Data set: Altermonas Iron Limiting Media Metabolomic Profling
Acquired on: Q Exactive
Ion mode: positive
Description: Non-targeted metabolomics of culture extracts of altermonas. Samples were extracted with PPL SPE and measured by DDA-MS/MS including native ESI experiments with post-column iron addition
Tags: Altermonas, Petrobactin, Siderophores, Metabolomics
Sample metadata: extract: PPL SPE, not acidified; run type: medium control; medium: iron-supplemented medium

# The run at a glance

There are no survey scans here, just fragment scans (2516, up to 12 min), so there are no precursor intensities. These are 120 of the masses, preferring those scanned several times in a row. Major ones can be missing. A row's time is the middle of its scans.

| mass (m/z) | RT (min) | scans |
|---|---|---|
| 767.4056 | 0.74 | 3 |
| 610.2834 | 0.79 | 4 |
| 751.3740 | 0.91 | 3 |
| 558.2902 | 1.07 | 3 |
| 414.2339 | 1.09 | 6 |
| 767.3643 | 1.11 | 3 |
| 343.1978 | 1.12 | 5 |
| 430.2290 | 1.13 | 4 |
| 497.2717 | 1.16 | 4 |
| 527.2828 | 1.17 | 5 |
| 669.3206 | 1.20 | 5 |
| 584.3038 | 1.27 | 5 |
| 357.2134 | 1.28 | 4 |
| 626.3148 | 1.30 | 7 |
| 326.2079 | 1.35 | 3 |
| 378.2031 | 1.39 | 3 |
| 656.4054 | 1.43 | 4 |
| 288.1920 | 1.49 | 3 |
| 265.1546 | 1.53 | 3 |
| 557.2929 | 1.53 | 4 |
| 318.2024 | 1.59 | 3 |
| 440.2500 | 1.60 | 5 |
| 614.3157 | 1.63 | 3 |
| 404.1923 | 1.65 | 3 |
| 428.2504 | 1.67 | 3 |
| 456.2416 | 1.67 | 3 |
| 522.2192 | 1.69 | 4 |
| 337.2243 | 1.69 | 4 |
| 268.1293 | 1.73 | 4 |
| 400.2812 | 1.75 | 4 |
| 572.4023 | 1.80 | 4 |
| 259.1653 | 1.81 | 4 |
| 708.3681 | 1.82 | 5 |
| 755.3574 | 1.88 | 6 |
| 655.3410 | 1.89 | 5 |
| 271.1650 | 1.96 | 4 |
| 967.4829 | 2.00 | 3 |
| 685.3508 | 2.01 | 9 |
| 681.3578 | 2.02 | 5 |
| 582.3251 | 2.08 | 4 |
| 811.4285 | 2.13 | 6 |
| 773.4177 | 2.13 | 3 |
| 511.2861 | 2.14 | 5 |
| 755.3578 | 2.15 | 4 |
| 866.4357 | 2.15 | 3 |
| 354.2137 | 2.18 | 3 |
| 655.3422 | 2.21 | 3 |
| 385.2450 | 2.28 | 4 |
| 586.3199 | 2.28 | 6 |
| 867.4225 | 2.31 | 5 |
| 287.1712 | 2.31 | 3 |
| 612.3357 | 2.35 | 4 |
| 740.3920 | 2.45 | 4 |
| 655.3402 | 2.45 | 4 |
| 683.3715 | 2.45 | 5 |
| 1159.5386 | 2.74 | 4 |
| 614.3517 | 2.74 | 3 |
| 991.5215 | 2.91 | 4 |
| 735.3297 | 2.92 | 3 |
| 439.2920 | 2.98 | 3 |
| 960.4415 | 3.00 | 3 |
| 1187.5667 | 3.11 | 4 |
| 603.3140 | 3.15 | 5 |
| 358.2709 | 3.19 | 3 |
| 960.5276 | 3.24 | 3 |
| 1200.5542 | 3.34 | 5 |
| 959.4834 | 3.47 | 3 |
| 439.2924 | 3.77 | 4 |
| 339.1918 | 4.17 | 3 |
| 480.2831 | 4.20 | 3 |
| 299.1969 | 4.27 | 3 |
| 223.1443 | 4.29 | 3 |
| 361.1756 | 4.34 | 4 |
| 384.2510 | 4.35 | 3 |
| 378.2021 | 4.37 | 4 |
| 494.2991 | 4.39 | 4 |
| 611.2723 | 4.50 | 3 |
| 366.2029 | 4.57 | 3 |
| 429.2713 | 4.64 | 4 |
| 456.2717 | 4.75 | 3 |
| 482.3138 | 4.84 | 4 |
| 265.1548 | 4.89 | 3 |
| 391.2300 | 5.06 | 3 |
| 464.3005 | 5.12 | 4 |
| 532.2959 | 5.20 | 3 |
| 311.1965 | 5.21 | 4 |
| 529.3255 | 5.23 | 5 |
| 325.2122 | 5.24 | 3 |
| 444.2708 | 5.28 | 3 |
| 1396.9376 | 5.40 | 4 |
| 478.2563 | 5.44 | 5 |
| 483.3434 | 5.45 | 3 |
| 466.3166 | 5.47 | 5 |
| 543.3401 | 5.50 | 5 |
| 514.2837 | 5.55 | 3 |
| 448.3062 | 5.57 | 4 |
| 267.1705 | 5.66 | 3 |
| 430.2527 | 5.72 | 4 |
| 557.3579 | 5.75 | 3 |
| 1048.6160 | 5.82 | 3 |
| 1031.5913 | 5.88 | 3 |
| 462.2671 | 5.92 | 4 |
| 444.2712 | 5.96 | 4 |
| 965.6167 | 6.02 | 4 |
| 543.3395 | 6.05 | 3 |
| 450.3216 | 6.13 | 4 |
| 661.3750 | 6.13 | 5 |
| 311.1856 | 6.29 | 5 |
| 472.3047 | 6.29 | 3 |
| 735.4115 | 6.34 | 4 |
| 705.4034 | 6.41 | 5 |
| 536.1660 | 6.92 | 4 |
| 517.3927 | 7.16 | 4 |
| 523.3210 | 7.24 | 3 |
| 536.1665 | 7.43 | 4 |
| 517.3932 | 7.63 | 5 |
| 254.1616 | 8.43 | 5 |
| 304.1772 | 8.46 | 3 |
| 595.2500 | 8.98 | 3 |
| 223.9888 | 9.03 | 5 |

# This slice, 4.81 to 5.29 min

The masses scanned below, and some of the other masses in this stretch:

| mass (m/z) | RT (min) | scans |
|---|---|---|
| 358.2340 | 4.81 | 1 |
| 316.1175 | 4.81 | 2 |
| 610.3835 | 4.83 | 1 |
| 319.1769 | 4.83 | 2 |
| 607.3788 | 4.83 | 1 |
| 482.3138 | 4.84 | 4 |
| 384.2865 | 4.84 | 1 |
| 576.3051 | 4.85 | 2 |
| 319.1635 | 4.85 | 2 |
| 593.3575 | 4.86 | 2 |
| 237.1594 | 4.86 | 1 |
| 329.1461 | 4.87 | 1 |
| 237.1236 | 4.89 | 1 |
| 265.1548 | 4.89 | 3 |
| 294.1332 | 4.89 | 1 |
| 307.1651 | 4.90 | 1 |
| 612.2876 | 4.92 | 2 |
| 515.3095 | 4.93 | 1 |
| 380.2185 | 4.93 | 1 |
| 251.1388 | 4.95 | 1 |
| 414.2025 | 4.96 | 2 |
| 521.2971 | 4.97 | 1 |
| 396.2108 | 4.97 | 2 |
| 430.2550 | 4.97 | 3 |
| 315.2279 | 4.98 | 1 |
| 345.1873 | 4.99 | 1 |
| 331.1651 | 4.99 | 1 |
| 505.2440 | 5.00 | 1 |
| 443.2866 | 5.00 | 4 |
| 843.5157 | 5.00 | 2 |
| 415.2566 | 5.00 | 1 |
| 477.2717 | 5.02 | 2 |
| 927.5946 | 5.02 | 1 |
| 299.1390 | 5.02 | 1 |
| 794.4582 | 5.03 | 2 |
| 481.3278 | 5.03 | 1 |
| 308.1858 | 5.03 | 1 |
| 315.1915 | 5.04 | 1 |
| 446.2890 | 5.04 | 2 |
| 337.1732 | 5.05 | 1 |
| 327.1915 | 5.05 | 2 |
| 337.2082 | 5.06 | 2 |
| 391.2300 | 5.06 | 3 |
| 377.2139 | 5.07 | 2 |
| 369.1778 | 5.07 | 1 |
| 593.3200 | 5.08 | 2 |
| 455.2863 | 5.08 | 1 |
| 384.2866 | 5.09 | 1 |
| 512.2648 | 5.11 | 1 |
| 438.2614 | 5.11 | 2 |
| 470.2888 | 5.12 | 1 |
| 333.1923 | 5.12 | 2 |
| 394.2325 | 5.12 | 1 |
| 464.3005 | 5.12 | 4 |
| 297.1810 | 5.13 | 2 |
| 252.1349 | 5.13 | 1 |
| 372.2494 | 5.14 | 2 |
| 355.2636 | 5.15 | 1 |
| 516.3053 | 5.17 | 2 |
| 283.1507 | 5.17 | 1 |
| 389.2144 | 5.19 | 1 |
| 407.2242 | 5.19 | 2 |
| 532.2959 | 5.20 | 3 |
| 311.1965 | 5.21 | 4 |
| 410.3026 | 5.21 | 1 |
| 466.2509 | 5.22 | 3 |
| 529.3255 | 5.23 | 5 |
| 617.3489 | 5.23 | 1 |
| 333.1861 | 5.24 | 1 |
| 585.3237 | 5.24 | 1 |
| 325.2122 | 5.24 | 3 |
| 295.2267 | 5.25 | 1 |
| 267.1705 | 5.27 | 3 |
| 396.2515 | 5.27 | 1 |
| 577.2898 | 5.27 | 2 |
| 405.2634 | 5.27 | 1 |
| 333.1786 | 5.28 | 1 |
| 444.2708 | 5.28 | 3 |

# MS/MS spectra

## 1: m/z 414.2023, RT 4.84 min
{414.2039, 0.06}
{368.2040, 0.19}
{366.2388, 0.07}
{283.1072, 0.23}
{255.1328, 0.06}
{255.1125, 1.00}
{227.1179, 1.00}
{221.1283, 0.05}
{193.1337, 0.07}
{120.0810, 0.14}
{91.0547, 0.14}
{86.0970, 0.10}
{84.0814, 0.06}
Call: C22H28N3O5+; most likely C22H27N3O5 as [M+H]+. No structure assigned. Estimated probability 0.74. Likely class: Carboxylic acids and derivatives.
Peak assignments:
- 84.0814 C5H10N+
- 86.0970 C5H12N+
- 91.0547 C7H7+
- 120.0810 C8H10N+
- 193.1337 C11H17N2O+
- 221.1283 C12H17N2O2+
- 227.1179 C14H15N2O+
- 255.1125 C15H15N2O2+
- 283.1072 C16H15N2O3+
- 414.2039 C22H28N3O5+ precursor

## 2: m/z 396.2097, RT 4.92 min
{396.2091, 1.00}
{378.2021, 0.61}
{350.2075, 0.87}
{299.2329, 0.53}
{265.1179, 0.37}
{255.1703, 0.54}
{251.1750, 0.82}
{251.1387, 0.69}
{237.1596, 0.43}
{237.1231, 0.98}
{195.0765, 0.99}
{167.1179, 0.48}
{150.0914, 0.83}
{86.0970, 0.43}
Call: Low-mass fragments fit 167.1179 C9H15N2O+, 150.0914 C9H12NO+, 86.0970 C5H12N+.

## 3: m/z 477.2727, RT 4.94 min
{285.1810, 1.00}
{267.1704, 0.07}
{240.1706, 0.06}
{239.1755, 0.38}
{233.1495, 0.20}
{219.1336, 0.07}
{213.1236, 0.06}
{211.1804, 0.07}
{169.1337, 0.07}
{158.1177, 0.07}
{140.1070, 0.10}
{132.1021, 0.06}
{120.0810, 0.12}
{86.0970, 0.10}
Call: Low-mass fragments fit 169.1337 C9H17N2O+, 158.1177 C8H16NO2+, 140.1070 C8H14NO+, 132.1021 C6H14NO2+, 120.0810 C8H10N+, 86.0970 C5H12N+.

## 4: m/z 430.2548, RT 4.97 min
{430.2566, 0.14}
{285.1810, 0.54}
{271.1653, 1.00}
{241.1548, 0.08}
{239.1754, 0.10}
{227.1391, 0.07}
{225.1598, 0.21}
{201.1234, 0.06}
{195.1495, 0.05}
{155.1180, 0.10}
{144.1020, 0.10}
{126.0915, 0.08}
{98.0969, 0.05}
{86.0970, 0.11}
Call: C20H36N3O7+; most likely C20H35N3O7 as [M+H]+. No structure assigned. Estimated probability 0.98. Likely class: Carboxylic acids and derivatives.
Peak assignments:
- 86.0970 C5H12N+
- 98.0969 C6H12N+
- 126.0915 C7H12NO+
- 144.1020 C7H14NO2+
- 155.1180 C8H15N2O+
- 195.1495 C11H19N2O+
- 201.1234 C9H17N2O3+
- 225.1598 C12H21N2O2+
- 227.1391 C11H19N2O3+
- 239.1754 C13H23N2O2+
- 241.1548 C12H21N2O3+
- 271.1653 C13H23N2O4+
- 285.1810 C14H25N2O4+
- 430.2566 C20H36N3O7+ precursor

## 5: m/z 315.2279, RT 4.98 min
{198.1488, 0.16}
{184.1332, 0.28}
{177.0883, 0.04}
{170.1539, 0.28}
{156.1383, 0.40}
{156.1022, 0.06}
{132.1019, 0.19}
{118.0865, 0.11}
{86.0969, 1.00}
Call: C16H31N2O4+; most likely C16H30N2O4 as [M+H]+. No structure assigned. Estimated probability 0.99. Likely class: Carboxylic acids and derivatives.
Peak assignments:
- 86.0969 C5H12N+
- 118.0865 C5H12NO2+
- 132.1019 C6H14NO2+
- 156.1022 C8H14NO2+
- 156.1383 C9H18NO+
- 170.1539 C10H20NO+
- 184.1332 C10H18NO2+
- 198.1488 C11H20NO2+

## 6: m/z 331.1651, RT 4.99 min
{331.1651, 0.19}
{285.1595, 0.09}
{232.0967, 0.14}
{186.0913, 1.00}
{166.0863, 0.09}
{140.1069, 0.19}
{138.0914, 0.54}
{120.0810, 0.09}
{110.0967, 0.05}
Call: The ion is C18H23N2O4+. Estimated probability 1.00. Likely class: Carboxylic acids and derivatives.
Peak assignments:
- 110.0967 C7H12N+
- 120.0810 C8H10N+
- 138.0914 C8H12NO+
- 140.1069 C8H14NO+
- 166.0863 C9H12NO2+
- 186.0913 C12H12NO+
- 232.0967 C13H14NO3+ (C5H9NO lost)
- 285.1595 C17H21N2O2+ (CH2O2 lost)
- 331.1651 C18H23N2O4+ precursor

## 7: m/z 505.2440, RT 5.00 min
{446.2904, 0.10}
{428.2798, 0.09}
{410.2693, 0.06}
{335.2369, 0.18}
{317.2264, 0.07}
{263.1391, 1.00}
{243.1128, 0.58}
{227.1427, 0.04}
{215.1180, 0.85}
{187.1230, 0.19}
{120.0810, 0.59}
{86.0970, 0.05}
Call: Low-mass fragments fit 120.0810 C8H10N+, 86.0970 C5H12N+.

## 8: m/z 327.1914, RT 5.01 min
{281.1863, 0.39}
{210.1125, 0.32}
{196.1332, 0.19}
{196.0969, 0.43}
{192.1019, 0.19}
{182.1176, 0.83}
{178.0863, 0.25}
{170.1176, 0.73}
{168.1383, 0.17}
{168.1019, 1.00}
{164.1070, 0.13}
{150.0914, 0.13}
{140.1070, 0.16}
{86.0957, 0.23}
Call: The ion is C16H27N2O5+. Estimated probability 0.99.
Peak assignments:
- 86.0957 C5H12N+
- 140.1070 C8H14NO+
- 150.0914 C9H12NO+
- 164.1070 C10H14NO+
- 168.1019 C9H14NO2+
- 168.1383 C10H18NO+
- 170.1176 C9H16NO2+
- 178.0863 C10H12NO2+
- 182.1176 C10H16NO2+
- 192.1019 C11H14NO2+
- 196.0969 C10H14NO3+
- 196.1332 C11H18NO2+
- 210.1125 C11H16NO3+
- 281.1863 C15H25N2O3+ (CH2O2 lost)

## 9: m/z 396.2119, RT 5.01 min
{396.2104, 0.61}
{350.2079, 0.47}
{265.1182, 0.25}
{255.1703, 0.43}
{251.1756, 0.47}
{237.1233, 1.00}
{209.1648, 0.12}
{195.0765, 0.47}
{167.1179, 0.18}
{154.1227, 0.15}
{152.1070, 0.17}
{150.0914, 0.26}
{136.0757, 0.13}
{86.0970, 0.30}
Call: Low-mass fragments fit 167.1179 C9H15N2O+, 154.1227 C9H16NO+, 152.1070 C9H14NO+, 150.0914 C9H12NO+, 136.0757 C8H10NO+, 86.0970 C5H12N+. Tentative formulas, best first: C19H30N3O6+ 0.43.

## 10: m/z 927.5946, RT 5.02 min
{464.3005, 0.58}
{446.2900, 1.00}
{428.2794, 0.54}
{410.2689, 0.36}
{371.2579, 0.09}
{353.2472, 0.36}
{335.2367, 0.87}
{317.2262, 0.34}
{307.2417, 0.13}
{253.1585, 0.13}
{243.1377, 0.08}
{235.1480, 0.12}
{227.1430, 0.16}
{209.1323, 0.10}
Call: The ion is C52H83N2O12+. Estimated probability 0.97. Likely class: Steroids and steroid derivatives.
Peak assignments:
- 209.1323 C16H17+
- 227.1430 C16H19O+
- 235.1480 C18H19+
- 243.1377 C16H19O2+
- 253.1585 C18H21O+
- 307.2417 C23H31+
- 317.2262 C24H29+
- 335.2367 C24H31O+
- 353.2472 C24H33O2+
- 371.2579 C24H35O3+
- 410.2689 C26H36NO3+
- 428.2794 C26H38NO4+
- 446.2900 C26H40NO5+
- 464.3005 C26H42NO6+

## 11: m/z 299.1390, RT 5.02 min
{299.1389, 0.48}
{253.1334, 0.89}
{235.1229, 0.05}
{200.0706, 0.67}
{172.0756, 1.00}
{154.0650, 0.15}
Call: C17H19N2O3+; most likely C17H18N2O3 as [M+H]+. No structure assigned. Estimated probability 1.00. Likely class: Carboxylic acids and derivatives.
Peak assignments:
- 154.0650 C11H8N+
- 172.0756 C11H10NO+
- 200.0706 C12H10NO2+ (C5H9NO lost)
- 235.1229 C16H15N2+ (CH2O2 + H2O lost)
- 253.1334 C16H17N2O+ (CH2O2 lost)
- 299.1389 C17H19N2O3+ precursor
Candidates for C17H18N2O3 [M+H]+, with the chance of each:
- 13% CC(C)C(NC(=O)c1cccc(-c2ccccc2)n1)C(=O)O (in silico)
- 87% not listed

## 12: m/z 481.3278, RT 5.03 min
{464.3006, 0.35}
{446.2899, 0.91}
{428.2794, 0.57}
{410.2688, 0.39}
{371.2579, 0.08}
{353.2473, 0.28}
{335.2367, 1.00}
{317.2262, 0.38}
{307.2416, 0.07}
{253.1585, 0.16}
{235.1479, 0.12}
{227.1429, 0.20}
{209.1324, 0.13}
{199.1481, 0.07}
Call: Tentatively 7-oxo-glycodeoxycholate, CC(CCC(=O)NCC(=O)O)C1CCC2C3C(=O)CC4CC(O)CCC4(C)C3CC(O)C12C (C26H41NO6, [M+NH4]+). Estimated probability 0.61. Likely class: Steroids and steroid derivatives.
Peak assignments:
- 199.1481 C15H19+
- 209.1324 C16H17+
- 227.1429 C16H19O+
- 235.1479 C18H19+
- 253.1585 C18H21O+
- 307.2416 C23H31+
- 317.2262 C24H29+
- 335.2367 C24H31O+
- 353.2473 C24H33O2+
- 371.2579 C24H35O3+
- 410.2688 C26H36NO3+
- 428.2794 C26H38NO4+ (2 H2O + NH3 lost)
- 446.2899 C26H40NO5+ (H2O + NH3 lost)
- 464.3006 C26H42NO6+ (NH3 lost)
Candidates for C26H41NO6 [M+NH4]+, with the chance of each:
- 61% 7-oxo-glycodeoxycholate, CC(CCC(=O)NCC(=O)O)C1CCC2C3C(=O)CC4CC(O)CCC4(C)C3CC(O)C12C
- 39% not listed

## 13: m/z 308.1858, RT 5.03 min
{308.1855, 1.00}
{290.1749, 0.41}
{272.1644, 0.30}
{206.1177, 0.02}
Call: C17H26NO4+; most likely C17H25NO4 as [M+H]+. No structure assigned. Estimated probability 0.91.
Peak assignments:
- 206.1177 C12H16NO2+
- 272.1644 C17H22NO2+ (2 H2O lost)
- 290.1749 C17H24NO3+ (H2O lost)
- 308.1855 C17H26NO4+ precursor

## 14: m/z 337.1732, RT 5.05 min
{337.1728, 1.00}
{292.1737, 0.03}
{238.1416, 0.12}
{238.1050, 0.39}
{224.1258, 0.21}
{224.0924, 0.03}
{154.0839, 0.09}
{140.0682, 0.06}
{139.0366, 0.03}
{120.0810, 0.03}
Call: C15H26N2NaO5+; most likely C15H26N2O5 as [M+Na]+. No structure assigned. Estimated probability 0.99. Likely class: Carboxylic acids and derivatives.
Peak assignments:
- 120.0810 C8H10N+
- 139.0366 C5H8NaO3+
- 140.0682 C5H11NNaO2+
- 154.0839 C6H13NNaO2+
- 224.0924 C11H14NO4+
- 224.1258 C10H19NNaO3+
- 238.1050 C10H17NNaO4+ (C5H9NO lost)
- 238.1416 C11H21NNaO3+ (C4H5NO2 lost)
- 337.1728 C15H26N2NaO5+ precursor
Candidates for C15H26N2O5 [M+Na]+, with the chance of each:
- 12% CC(C)C(=O)C(=O)NC(C(=O)NC(C(=O)O)C(C)C)C(C)C (in silico)
- 88% not listed

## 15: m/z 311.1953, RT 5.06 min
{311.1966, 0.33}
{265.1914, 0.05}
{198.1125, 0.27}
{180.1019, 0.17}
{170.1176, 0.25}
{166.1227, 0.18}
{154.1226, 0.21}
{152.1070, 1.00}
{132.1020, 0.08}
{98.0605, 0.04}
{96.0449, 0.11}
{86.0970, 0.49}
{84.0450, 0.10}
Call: The ion is C16H27N2O4+. Estimated probability 0.98. Likely class: Carboxylic acids and derivatives.
Peak assignments:
- 84.0450 C4H6NO+
- 86.0970 C5H12N+
- 96.0449 C5H6NO+
- 98.0605 C5H8NO+
- 132.1020 C6H14NO2+
- 152.1070 C9H14NO+
- 154.1226 C9H16NO+
- 166.1227 C10H16NO+
- 170.1176 C9H16NO2+
- 180.1019 C10H14NO2+
- 198.1125 C10H16NO3+
- 265.1914 C15H25N2O2+ (CH2O2 lost)
- 311.1966 C16H27N2O4+ precursor

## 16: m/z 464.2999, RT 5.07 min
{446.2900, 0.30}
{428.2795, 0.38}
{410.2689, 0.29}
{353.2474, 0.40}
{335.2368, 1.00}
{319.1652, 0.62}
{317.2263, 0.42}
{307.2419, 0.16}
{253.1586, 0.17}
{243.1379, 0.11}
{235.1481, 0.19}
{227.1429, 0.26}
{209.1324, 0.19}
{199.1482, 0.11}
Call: C26H42NO6+; most likely C26H41NO6 as [M+H]+. No structure assigned. Estimated probability 0.96. Likely class: Steroids and steroid derivatives.
Peak assignments:
- 199.1482 C15H19+
- 209.1324 C16H17+
- 227.1429 C16H19O+
- 235.1481 C18H19+
- 243.1379 C16H19O2+
- 253.1586 C18H21O+
- 307.2419 C23H31+
- 317.2263 C24H29+
- 335.2368 C24H31O+
- 353.2474 C24H33O2+
- 410.2689 C26H36NO3+ (3 H2O lost)
- 428.2795 C26H38NO4+ (2 H2O lost)
- 446.2900 C26H40NO5+ (H2O lost)
Candidates for C26H41NO6 [M+H]+, with the chance of each:
- 50% 7-oxo-glycodeoxycholate, CC(CCC(=O)NCC(=O)O)C1CCC2C3C(=O)CC4CC(O)CCC4(C)C3CC(O)C12C
- 50% not listed

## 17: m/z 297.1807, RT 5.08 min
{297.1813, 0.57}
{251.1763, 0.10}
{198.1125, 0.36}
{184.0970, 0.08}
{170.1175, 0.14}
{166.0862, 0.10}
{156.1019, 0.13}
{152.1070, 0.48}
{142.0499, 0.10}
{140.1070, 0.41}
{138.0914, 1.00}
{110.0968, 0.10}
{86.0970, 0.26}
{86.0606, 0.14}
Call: The ion is C15H25N2O4+. Estimated probability 0.99.
Peak assignments:
- 86.0606 C4H8NO+
- 86.0970 C5H12N+
- 110.0968 C7H12N+
- 138.0914 C8H12NO+
- 140.1070 C8H14NO+
- 142.0499 C6H8NO3+
- 152.1070 C9H14NO+
- 156.1019 C8H14NO2+
- 166.0862 C9H12NO2+
- 170.1175 C9H16NO2+
- 184.0970 C9H14NO3+
- 198.1125 C10H16NO3+ (C5H9NO lost)
- 251.1763 C14H23N2O2+ (CH2O2 lost)
- 297.1813 C15H25N2O4+ precursor

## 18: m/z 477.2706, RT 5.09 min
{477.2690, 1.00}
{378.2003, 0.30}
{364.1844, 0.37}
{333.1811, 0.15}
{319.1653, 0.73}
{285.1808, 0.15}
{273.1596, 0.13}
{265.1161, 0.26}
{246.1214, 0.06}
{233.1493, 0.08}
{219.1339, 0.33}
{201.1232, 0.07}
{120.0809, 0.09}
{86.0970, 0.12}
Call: Low-mass fragments fit 120.0809 C8H10N+, 86.0970 C5H12N+.

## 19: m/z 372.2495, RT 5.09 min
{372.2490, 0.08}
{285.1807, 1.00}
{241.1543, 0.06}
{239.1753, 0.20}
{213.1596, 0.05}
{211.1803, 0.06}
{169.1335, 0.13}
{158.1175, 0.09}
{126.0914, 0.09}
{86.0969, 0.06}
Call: Tentative composition C18H34N3O5+. A better scan would help confirm this. Estimated probability 0.80.
Peak assignments:
- 86.0969 C5H12N+
- 126.0914 C7H12NO+
- 158.1175 C8H16NO2+
- 169.1335 C9H17N2O+
- 211.1803 C12H23N2O+
- 213.1596 C11H21N2O2+
- 239.1753 C13H23N2O2+
- 241.1543 C12H21N2O3+
- 285.1807 C14H25N2O4+ (C4H9NO lost)
- 372.2490 C18H34N3O5+ precursor

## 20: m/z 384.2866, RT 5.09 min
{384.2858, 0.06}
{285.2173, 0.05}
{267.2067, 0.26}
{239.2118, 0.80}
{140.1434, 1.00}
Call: Tentative formulas, best first: C20H38N3O4+ 0.53. Top candidate: [M+H]+ of C20H37N3O4. Assuming C20H38N3O4+: assigned ions: 285.2173 C15H29N2O3+, 267.2067 C15H27N2O2+, 239.2118 C14H27N2O+, 140.1434 C9H18N+.

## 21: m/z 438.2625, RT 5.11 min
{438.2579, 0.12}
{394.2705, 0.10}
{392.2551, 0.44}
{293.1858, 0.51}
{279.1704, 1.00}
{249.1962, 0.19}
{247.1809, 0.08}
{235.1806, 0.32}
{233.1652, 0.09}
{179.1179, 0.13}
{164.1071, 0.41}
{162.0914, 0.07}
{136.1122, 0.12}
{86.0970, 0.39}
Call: C22H36N3O6+; most likely C22H35N3O6 as [M+H]+. No structure assigned. Estimated probability 0.81.
Peak assignments:
- 86.0970 C5H12N+
- 136.1122 C9H14N+
- 162.0914 C10H12NO+
- 164.1071 C10H14NO+
- 179.1179 C10H15N2O+
- 233.1652 C14H21N2O+
- 235.1806 C14H23N2O+
- 247.1809 C15H23N2O+
- 249.1962 C15H25N2O+
- 279.1704 C15H23N2O3+
- 293.1858 C16H25N2O3+
- 392.2551 C21H34N3O4+ (CH2O2 lost)
- 394.2705 C21H36N3O4+ (CO2 lost)
- 438.2579 C22H36N3O6+ precursor

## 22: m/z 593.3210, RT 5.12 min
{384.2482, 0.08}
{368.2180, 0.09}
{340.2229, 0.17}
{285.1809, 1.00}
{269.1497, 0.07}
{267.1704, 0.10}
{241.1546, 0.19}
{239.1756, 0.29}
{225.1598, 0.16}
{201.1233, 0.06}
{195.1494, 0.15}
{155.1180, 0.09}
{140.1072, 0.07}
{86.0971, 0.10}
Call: Tentative composition C29H45N4O9+. A better scan would help confirm this. Estimated probability 0.67.
Peak assignments:
- 86.0971 C5H12N+
- 140.1072 C8H14NO+
- 155.1180 C8H15N2O+
- 195.1494 C11H19N2O+
- 201.1233 C9H17N2O3+
- 225.1598 C12H21N2O2+
- 239.1756 C13H23N2O2+
- 241.1546 C12H21N2O3+
- 267.1704 C14H23N2O3+
- 269.1497 C13H21N2O4+
- 285.1809 C14H25N2O4+
- 340.2229 C17H30N3O4+
- 368.2180 C18H30N3O5+
- 384.2482 C19H34N3O5+

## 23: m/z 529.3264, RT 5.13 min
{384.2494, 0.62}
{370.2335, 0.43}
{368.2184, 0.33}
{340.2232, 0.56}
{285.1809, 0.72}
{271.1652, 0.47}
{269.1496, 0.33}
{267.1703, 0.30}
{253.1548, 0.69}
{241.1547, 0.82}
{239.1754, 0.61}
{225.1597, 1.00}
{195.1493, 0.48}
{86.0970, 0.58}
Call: Low-mass fragments fit 86.0970 C5H12N+. Tentative formulas, best first: C30H45N2O6+ 0.20.

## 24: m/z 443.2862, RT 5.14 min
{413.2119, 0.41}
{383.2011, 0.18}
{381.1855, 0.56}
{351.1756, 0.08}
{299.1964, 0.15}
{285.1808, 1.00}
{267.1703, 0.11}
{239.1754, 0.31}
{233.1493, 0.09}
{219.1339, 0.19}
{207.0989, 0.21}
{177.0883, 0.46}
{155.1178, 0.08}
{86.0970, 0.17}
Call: Low-mass fragments fit 86.0970 C5H12N+.

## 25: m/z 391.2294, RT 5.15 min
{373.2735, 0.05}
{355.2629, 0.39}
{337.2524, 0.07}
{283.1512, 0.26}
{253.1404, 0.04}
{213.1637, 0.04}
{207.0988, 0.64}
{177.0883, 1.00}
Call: [M+H]+ of C15H30N6O6, probably Hexa(methoxymethyl)melamine, COCN(COC)c1nc(N(COC)COC)nc(N(COC)COC)n1. Estimated probability 0.89. Likely class: Organonitrogen compounds.
Peak assignments:
- 177.0883 C7H9N6+
- 207.0988 C8H11N6O+
- 253.1404 C9H21N2O6+
Candidates for C15H30N6O6 [M+H]+, with the chance of each:
- 89% Hexa(methoxymethyl)melamine, COCN(COC)c1nc(N(COC)COC)nc(N(COC)COC)n1
- 11% not listed

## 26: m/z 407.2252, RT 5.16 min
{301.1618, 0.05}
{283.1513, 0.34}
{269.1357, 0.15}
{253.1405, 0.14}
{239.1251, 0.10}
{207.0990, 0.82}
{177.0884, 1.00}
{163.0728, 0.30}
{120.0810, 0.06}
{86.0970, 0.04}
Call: C15H31N6O7+; most likely C15H30N6O7 as [M+H]+. No structure assigned. Estimated probability 0.75.
Peak assignments:
- 86.0970 C5H12N+
- 120.0810 C8H10N+
- 163.0728 C6H7N6+
- 177.0884 C7H9N6+
- 207.0990 C8H11N6O+
- 253.1405 C9H21N2O6+
- 269.1357 C9H21N2O7+
- 283.1513 C10H23N2O7+
- 301.1618 C11H21N6O4+
Candidates for C15H30N6O7 [M+H]+, with the chance of each:
- 49% COCOCN(COC)c1nc(N(CO)COC)nc(N(COC)COC)n1
- 51% not listed

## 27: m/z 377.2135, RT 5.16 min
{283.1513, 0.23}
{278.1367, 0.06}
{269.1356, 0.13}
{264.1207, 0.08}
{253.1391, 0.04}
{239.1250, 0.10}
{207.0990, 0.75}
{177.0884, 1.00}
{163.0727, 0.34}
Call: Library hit: COCN(CO)c1nc(N(COC)COC)nc(N(COC)COC)n1; C14H28N6O6; [M+H]+.
Peak assignments:
- 163.0727 C6H7N6+
- 177.0884 C7H9N6+
- 207.0990 C8H11N6O+
- 239.1250 C8H19N2O6+
- 253.1391 C9H21N2O6+
- 283.1513 C11H19N6O3+

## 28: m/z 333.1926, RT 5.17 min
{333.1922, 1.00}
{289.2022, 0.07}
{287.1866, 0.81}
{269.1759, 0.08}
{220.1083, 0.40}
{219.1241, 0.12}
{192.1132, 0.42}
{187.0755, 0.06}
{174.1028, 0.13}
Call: C17H25N4O3+; most likely C17H24N4O3 as [M+H]+. No structure assigned. Estimated probability 0.88. Likely class: Carboxylic acids and derivatives.
Peak assignments:
- 174.1028 C10H12N3+
- 187.0755 C12H11O2+
- 192.1132 C10H14N3O+
- 219.1241 C11H15N4O+
- 220.1083 C11H14N3O2+
- 269.1759 C16H21N4+ (CH2O2 + H2O lost)
- 287.1866 C16H23N4O+ (CH2O2 lost)
- 289.2022 C16H25N4O+ (CO2 lost)
- 333.1922 C17H25N4O3+ precursor

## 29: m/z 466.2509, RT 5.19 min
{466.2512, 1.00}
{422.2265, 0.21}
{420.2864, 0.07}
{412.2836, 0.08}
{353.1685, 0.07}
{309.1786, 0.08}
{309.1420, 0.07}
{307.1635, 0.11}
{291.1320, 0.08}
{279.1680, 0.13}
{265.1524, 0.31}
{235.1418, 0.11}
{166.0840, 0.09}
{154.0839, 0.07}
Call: C21H37N3NaO7+; most likely C21H37N3O7 as [M+Na]+. No structure assigned. Estimated probability 0.81.
Peak assignments:
- 154.0839 C6H13NNaO2+
- 166.0840 C7H13NNaO2+
- 235.1418 C11H20N2NaO2+
- 265.1524 C12H22N2NaO3+
- 279.1680 C13H24N2NaO3+
- 291.1320 C13H20N2NaO4+
- 307.1635 C14H24N2NaO4+
- 309.1420 C13H22N2NaO5+
- 309.1786 C14H26N2NaO4+
- 353.1685 C15H26N2NaO6+
- 422.2265 C19H33N3NaO6+ (C2H4O lost)
- 466.2512 C21H37N3NaO7+ precursor

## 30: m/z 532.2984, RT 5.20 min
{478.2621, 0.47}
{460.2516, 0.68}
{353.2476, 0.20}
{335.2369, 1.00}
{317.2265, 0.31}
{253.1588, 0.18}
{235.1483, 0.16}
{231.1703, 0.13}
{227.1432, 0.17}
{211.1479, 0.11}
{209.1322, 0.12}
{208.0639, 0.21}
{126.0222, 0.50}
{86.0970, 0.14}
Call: Low-mass fragments fit 86.0970 C5H12N+.

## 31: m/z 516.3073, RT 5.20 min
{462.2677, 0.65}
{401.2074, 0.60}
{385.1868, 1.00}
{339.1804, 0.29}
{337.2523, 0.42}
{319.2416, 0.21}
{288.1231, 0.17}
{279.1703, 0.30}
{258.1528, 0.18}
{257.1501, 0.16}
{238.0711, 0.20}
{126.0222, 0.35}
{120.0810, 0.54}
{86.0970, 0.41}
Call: Tentative composition C28H42N3O6+. Estimated probability 0.57.
Peak assignments:
- 86.0970 C5H12N+
- 120.0810 C8H10N+
- 238.0711 C11H12NO5+
- 257.1501 C12H21N2O4+
- 279.1703 C15H23N2O3+
- 288.1231 C16H18NO4+
- 319.2416 C24H31+
- 337.2523 C24H33O+
- 339.1804 C18H27O6+
- 385.1868 C22H27NO5+•
- 401.2074 C22H29N2O5+

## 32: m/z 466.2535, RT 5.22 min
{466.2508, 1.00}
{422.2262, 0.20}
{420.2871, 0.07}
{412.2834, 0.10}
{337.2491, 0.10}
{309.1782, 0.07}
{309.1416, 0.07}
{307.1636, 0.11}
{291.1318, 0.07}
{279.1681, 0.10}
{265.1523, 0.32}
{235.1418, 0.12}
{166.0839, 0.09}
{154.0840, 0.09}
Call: C21H37N3NaO7+; most likely C21H37N3O7 as [M+Na]+. No structure assigned. Estimated probability 0.81.
Peak assignments:
- 154.0840 C6H13NNaO2+
- 166.0839 C7H13NNaO2+
- 235.1418 C11H20N2NaO2+
- 265.1523 C12H22N2NaO3+
- 279.1681 C13H24N2NaO3+
- 291.1318 C13H20N2NaO4+
- 307.1636 C14H24N2NaO4+
- 309.1416 C13H22N2NaO5+
- 309.1782 C14H26N2NaO4+
- 337.2491 C19H33N2O3+
- 422.2262 C19H33N3NaO6+ (C2H4O lost)
- 466.2508 C21H37N3NaO7+ precursor

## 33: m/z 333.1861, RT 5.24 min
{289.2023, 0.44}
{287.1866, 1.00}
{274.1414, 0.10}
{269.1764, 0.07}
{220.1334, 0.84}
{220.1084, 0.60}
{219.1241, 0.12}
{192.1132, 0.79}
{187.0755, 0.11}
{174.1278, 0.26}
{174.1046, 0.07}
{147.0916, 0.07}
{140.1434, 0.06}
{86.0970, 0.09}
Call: Low-mass fragments fit 174.1278 C12H16N+, 140.1434 C9H18N+, 86.0970 C5H12N+.

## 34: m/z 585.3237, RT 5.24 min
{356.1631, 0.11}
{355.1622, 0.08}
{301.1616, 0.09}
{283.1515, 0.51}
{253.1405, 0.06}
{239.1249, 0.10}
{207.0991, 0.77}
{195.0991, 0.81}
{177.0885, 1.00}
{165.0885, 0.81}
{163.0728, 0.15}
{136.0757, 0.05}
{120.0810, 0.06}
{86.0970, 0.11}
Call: Low-mass fragments fit 136.0757 C8H10NO+, 120.0810 C8H10N+, 86.0970 C5H12N+.

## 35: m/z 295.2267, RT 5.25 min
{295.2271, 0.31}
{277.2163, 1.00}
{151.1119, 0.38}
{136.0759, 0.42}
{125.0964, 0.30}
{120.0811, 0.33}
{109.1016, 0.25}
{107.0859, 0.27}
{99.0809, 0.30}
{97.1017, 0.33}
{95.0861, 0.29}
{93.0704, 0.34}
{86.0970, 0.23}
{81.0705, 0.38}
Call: Mass differences fit H2O to 277.2163. Low-mass fragments fit 151.1119 C10H15O+, 125.0964 C8H13O+, 109.1016 C8H13+, 107.0859 C8H11+, 99.0809 C6H11O+, 97.1017 C7H13+, 95.0861 C7H11+, 93.0704 C7H9+, 86.0970 C5H12N+, 81.0705 C6H9+.

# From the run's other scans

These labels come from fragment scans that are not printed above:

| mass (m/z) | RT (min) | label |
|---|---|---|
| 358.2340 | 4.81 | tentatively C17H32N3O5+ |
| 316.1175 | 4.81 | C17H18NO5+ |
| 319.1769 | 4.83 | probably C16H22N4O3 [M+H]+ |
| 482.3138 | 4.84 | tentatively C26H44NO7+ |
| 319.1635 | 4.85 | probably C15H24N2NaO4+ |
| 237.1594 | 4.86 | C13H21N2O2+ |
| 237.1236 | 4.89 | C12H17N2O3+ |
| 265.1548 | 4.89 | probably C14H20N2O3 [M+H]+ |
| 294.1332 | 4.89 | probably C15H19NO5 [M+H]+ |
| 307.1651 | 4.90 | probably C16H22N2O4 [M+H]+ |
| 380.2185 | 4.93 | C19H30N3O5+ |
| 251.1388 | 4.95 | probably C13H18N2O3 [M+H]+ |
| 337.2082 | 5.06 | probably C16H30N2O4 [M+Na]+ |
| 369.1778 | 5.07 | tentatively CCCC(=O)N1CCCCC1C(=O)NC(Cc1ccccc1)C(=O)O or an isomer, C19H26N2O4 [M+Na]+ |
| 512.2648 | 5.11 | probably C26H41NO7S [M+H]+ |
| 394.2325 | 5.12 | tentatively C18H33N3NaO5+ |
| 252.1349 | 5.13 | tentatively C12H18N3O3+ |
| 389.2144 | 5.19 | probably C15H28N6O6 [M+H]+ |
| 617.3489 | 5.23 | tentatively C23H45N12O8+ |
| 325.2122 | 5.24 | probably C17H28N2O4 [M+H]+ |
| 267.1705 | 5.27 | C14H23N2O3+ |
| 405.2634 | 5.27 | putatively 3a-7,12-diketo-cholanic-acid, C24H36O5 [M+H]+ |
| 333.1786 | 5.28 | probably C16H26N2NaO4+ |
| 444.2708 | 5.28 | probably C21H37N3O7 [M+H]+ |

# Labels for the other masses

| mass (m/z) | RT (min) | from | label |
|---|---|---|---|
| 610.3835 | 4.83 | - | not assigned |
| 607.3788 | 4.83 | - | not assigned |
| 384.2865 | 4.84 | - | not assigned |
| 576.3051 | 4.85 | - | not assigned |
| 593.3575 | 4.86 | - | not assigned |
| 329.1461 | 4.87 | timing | probably [M+Na]+ of the molecule that gives 307.1651 (C16H22N2O4) |
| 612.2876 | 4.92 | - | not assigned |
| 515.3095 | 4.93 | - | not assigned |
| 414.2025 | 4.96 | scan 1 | probably C22H27N3O5 [M+H]+ |
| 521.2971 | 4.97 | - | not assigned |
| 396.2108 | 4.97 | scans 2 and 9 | not assigned |
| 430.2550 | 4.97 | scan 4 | probably C20H35N3O7 [M+H]+ |
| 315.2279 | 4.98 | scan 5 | probably C16H30N2O4 [M+H]+ |
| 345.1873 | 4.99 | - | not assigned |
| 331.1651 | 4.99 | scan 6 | C18H23N2O4+ |
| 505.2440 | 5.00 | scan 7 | not assigned |
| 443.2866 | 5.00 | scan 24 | not assigned |
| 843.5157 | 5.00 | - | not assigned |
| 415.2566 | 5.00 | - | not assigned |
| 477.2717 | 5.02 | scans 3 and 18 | not assigned |
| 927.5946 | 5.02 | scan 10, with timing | probably [2M+H]+ of the molecule that gives 481.3278 (tentatively 7-oxo-glycodeoxycholate) |
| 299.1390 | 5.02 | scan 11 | probably C17H18N2O3 [M+H]+ |
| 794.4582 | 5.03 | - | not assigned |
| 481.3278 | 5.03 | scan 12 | tentatively 7-oxo-glycodeoxycholate, C26H41NO6 [M+NH4]+ |
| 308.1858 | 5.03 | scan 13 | probably C17H25NO4 [M+H]+ |
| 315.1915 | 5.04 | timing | probably [M+H]+ of the molecule that gives 337.1732 (C15H26N2O5) |
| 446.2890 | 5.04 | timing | probably [M+H-H2O]+ of the molecule that gives 481.3278 (tentatively 7-oxo-glycodeoxycholate) |
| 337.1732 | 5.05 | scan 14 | probably C15H26N2O5 [M+Na]+ |
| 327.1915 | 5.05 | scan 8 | C16H27N2O5+ |
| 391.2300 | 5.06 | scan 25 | likely Hexa(methoxymethyl)melamine, C15H30N6O6 [M+H]+, usually a lab contaminant |
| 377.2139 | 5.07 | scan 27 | putatively COCN(CO)c1nc(N(COC)COC)nc(N(COC)COC)n1, C14H28N6O6 [M+H]+, usually a lab contaminant |
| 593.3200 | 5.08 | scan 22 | tentatively C29H45N4O9+ |
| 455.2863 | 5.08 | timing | probably [M+NH4]+ of the molecule that gives 438.2614 (C22H35N3O6) |
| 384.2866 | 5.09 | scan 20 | not assigned |
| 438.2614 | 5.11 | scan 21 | probably C22H35N3O6 [M+H]+ |
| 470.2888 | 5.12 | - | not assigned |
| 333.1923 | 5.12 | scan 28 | probably C17H24N4O3 [M+H]+ |
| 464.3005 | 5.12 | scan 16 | probably C26H41NO6 [M+H]+ |
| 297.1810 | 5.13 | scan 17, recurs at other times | C15H25N2O4+ (perhaps background, or a peak's tail) |
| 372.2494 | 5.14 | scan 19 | tentatively C18H34N3O5+ |
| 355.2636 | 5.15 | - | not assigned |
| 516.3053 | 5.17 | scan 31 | tentatively C28H42N3O6+ |
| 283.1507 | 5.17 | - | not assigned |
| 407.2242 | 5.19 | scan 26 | probably C15H30N6O7 [M+H]+ |
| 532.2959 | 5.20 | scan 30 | not assigned |
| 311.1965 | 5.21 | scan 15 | C16H27N2O4+ |
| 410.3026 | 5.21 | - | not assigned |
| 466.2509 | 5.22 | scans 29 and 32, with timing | probably [M+Na]+ of the molecule that gives 444.2708 (C21H37N3O7) |
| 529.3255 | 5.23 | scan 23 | not assigned |
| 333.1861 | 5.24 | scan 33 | not assigned |
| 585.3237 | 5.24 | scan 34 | not assigned |
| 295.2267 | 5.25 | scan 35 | not assigned |
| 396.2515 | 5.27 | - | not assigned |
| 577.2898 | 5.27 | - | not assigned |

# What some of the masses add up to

- At 4.90 min, 2 masses probably come from one molecule, C16H22N2O4: 307.1651 [M+H]+ and 329.1461 [M+Na]+.
- At 5.03 min, 3 masses probably come from one molecule, tentatively 7-oxo-glycodeoxycholate (C26H41NO6): 481.3278 [M+NH4]+, 446.2890 [M+H-H2O]+ and 927.5946 [2M+H]+.
- At 5.05 min, 2 masses probably come from one molecule, C15H26N2O5: 337.1732 [M+Na]+ and 315.1915 [M+H]+.
- At 5.11 min, 2 masses probably come from one molecule, C22H35N3O6: 438.2614 [M+H]+ and 455.2863 [M+NH4]+.
- At 5.28 min, 2 masses probably come from one molecule, C21H37N3O7: 444.2708 [M+H]+ and 466.2509 [M+Na]+.